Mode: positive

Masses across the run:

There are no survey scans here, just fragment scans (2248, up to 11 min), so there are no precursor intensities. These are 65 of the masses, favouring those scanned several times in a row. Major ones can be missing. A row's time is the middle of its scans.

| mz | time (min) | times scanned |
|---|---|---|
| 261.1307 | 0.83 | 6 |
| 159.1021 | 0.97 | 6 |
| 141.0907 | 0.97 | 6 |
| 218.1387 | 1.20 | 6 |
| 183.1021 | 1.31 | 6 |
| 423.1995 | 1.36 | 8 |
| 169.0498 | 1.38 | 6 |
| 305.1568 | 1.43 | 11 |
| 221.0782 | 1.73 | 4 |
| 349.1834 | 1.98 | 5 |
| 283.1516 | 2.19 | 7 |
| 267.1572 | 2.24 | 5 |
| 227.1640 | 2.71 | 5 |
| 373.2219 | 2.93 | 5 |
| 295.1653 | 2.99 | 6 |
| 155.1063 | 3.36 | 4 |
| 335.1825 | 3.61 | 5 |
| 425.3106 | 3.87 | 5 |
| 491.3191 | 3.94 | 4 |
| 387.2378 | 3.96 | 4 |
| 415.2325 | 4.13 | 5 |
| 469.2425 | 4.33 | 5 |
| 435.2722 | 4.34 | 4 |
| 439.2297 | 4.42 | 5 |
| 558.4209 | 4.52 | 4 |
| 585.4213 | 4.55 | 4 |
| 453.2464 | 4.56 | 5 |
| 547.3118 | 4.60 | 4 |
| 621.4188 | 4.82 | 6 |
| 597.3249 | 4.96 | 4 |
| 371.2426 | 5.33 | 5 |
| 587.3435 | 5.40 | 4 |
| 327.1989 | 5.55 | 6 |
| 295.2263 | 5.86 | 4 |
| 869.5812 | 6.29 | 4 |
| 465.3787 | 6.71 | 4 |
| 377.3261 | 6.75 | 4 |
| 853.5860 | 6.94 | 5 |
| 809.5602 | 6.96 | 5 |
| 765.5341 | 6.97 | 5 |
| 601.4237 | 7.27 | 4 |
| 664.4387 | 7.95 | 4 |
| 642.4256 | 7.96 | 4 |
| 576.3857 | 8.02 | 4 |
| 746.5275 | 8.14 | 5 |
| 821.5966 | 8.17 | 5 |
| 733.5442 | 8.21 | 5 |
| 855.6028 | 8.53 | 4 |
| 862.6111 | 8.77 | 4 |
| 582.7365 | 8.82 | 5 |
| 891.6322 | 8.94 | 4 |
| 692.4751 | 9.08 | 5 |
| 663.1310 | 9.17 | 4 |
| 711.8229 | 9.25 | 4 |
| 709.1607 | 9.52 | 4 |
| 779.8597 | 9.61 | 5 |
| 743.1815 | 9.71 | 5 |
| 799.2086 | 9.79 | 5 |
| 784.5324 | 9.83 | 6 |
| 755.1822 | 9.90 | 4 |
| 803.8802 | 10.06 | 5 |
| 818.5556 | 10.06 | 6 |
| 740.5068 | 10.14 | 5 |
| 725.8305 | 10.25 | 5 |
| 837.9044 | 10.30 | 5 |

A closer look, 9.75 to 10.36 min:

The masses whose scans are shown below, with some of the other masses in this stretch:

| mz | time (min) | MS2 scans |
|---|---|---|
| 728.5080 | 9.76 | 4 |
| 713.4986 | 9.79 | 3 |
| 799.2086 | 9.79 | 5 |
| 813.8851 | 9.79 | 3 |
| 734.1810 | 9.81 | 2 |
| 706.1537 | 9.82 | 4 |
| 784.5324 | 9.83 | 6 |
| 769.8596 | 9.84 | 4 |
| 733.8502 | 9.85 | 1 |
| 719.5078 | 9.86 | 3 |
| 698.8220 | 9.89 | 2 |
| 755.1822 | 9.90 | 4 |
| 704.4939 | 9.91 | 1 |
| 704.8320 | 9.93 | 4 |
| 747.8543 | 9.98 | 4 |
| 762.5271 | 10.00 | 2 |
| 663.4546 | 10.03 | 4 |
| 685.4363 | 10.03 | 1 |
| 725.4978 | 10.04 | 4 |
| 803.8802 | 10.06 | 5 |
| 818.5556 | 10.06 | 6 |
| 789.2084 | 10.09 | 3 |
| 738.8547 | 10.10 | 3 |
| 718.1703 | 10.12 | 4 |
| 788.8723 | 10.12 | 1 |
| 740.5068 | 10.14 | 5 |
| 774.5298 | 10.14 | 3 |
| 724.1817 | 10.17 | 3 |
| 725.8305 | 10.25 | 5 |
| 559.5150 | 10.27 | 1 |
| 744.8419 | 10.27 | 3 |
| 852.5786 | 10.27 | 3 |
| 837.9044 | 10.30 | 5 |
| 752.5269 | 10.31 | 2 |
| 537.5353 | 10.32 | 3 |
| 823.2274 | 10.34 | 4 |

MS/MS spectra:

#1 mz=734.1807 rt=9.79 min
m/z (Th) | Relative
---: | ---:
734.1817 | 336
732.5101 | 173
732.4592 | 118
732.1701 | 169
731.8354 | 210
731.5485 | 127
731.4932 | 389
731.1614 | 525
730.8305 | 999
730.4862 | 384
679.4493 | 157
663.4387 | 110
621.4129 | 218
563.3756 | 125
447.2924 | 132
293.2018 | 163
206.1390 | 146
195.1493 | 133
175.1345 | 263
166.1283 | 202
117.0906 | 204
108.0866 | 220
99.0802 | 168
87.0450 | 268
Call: Fragments with one fitting formula: 117.0906 C6H13O2+, 99.0802 C6H11O+. No formula scored well. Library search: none.

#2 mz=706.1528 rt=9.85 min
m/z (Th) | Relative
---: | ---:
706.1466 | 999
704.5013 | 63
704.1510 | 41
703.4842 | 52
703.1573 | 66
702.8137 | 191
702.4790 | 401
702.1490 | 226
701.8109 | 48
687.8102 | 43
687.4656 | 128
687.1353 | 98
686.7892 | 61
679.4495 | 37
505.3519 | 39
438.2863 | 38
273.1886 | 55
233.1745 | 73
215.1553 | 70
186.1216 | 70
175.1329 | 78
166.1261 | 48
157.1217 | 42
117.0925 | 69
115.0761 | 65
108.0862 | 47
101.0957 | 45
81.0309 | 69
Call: Fragments with one fitting formula: 157.1217 C9H17O2+, 101.0957 C6H13O+. No formula scored well. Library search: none.

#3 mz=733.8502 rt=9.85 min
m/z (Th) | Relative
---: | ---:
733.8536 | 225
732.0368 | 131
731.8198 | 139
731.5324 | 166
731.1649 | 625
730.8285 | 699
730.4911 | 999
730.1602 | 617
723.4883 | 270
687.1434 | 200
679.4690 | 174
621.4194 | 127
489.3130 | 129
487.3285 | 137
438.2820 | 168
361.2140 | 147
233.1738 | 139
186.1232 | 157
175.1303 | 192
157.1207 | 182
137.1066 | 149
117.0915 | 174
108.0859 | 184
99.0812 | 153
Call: Fragments with one fitting formula: 137.1066 C8H13N2+, 117.0915 C6H13O2+. No formula scored well. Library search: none.

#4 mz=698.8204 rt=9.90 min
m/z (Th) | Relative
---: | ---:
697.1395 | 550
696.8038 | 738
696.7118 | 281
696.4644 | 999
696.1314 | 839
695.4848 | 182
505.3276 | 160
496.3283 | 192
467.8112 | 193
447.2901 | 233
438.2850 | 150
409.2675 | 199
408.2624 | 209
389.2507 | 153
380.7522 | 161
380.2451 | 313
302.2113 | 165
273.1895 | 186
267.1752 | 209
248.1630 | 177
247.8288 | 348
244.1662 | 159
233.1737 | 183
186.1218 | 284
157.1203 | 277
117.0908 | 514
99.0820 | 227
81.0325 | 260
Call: Fragments with one fitting formula: 117.0908 C6H13O2+. No formula scored well. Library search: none.

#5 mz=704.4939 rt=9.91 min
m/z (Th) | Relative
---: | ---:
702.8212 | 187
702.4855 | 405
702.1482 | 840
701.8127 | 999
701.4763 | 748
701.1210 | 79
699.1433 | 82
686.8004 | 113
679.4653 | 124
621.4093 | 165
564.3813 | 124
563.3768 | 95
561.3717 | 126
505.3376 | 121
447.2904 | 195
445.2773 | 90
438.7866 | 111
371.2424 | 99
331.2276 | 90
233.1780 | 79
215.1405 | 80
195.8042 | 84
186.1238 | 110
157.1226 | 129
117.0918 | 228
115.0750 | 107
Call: Fragments with one fitting formula: 157.1226 C9H17O2+, 115.0750 C6H11O2+. No formula scored well. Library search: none.

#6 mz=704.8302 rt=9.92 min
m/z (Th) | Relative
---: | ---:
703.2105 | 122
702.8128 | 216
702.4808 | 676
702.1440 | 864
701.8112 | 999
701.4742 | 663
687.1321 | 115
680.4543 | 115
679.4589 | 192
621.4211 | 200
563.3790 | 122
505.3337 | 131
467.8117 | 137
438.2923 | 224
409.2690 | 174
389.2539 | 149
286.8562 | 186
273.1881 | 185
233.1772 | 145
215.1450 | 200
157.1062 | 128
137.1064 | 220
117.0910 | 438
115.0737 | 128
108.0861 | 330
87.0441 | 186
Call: Fragments with one fitting formula: 137.1064 C8H13N2+, 117.0910 C6H13O2+, 87.0441 C4H7O2+. No formula scored well. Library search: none.

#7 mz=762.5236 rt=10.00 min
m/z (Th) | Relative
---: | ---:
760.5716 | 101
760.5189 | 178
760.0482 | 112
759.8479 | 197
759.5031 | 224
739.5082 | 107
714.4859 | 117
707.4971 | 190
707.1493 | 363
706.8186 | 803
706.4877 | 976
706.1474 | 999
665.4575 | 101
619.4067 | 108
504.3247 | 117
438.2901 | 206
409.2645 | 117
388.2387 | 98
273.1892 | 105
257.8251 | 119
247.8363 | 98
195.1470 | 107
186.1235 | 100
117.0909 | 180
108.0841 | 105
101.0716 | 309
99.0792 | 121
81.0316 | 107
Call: Tentative composition C40H77NO10P+. A better scan would help confirm this. Some main peaks are unassigned, so the spectrum may be mixed.

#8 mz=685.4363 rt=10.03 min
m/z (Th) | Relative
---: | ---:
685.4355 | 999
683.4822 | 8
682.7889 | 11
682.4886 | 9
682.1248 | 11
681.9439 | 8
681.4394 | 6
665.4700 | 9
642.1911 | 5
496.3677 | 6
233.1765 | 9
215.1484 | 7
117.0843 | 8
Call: Composition C42H63NaO4P+; not identified further. This ion alone may not settle the call.

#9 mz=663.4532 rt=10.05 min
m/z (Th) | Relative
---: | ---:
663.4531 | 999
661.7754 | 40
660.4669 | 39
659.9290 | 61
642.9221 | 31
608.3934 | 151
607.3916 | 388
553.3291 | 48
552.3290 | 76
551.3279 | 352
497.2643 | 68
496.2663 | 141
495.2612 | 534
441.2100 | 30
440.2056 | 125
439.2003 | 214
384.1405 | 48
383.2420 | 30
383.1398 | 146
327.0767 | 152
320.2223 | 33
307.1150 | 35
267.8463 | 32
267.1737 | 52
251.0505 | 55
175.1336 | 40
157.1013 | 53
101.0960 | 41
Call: Composition C42H64O4P+; not identified further.
Peaks: 101.0960 = C6H13O+; 157.1013 = C12H13+; 267.1737 = C19H23O+; 327.0767 = C18H16O4P+; 383.1398 = C22H24O4P+; 439.2003 = C26H32O4P+; 551.3279 = C34H48O4P+; 607.3916 = C38H56O4P+ (loss of C4H8); 663.4531 = C42H64O4P+ (precursor)

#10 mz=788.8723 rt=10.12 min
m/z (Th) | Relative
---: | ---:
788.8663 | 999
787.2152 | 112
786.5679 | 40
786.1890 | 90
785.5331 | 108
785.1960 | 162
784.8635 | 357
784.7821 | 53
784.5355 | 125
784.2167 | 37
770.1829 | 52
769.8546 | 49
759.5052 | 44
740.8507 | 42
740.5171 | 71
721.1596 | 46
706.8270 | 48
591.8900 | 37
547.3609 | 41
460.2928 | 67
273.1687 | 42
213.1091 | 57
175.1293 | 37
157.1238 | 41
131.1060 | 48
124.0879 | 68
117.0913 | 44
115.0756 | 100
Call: Fragments with one fitting formula: 117.0913 C6H13O2+, 115.0756 C6H11O2+. No formula scored well. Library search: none.

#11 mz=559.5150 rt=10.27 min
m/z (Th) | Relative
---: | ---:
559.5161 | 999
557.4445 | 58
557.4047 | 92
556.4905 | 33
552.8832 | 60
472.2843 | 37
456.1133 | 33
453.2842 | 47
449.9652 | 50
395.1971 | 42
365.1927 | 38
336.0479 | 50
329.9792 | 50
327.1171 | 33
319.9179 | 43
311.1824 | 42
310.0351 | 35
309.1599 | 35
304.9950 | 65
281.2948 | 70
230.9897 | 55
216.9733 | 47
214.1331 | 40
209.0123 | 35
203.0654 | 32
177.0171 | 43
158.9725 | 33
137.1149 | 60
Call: Tentative composition C34H68N2NaO2+. This ion alone may not settle the call.

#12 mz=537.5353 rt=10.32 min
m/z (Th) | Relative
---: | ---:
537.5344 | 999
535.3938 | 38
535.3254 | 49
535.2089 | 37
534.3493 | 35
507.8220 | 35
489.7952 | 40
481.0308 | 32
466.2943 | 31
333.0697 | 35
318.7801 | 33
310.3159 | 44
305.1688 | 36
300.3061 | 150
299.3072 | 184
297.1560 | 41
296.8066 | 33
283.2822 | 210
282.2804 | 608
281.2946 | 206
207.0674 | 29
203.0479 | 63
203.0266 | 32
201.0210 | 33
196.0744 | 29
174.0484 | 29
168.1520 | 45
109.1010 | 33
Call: Tentative composition C34H69N2O2+.

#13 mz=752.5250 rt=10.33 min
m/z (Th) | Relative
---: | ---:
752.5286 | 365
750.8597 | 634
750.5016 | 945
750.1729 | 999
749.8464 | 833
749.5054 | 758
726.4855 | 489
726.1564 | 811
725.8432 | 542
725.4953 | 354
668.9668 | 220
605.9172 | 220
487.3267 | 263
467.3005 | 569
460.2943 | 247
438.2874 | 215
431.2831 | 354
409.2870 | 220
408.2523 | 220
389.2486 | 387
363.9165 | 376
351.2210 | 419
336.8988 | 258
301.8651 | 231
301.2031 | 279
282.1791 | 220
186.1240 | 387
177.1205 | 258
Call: Tentative composition C42H75NO8P+. A better scan would help confirm this.

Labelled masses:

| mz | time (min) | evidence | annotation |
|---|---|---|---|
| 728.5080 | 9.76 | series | probably an ethoxylated polymer, in a series with steps of C2H4O |
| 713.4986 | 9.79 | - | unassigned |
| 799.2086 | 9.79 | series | probably an ethoxylated polymer, in a series with steps of C2H4O |
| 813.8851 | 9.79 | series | probably an ethoxylated polymer, in a series with steps of C2H4O |
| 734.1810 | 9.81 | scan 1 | unassigned |
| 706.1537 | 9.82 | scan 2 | unassigned |
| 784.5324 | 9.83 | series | probably an ethoxylated polymer, in a series with steps of C2H4O |
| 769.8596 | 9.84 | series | probably an ethoxylated polymer, in a series with steps of C2H4O |
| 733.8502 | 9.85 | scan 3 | unassigned |
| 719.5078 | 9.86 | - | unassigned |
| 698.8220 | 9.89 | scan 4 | unassigned |
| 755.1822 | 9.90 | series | probably an ethoxylated polymer, in a series with steps of C2H4O |
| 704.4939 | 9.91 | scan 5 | unassigned |
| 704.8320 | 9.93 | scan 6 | unassigned |
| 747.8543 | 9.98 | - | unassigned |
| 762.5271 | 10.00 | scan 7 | tentatively C40H77NO10P+ (the spectrum may be mixed) |
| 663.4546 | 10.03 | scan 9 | C42H64O4P+ |
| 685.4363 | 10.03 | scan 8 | probably C42H63NaO4P+ |
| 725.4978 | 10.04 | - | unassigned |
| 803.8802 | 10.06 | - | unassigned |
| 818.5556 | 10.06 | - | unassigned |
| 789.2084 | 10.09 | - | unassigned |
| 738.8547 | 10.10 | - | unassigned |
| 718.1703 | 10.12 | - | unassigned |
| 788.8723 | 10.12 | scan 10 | unassigned |
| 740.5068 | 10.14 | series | probably an ethoxylated polymer, in a series with steps of C2H4O |
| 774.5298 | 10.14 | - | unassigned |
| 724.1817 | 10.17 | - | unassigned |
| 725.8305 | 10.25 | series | probably an ethoxylated polymer, in a series with steps of C2H4O |
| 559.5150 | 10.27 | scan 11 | tentatively C34H68N2NaO2+ |
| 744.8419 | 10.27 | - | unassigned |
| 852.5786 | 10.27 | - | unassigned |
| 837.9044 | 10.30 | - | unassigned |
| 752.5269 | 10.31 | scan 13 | tentatively C42H75NO8P+ |
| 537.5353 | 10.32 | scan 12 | tentatively C34H69N2O2+ |
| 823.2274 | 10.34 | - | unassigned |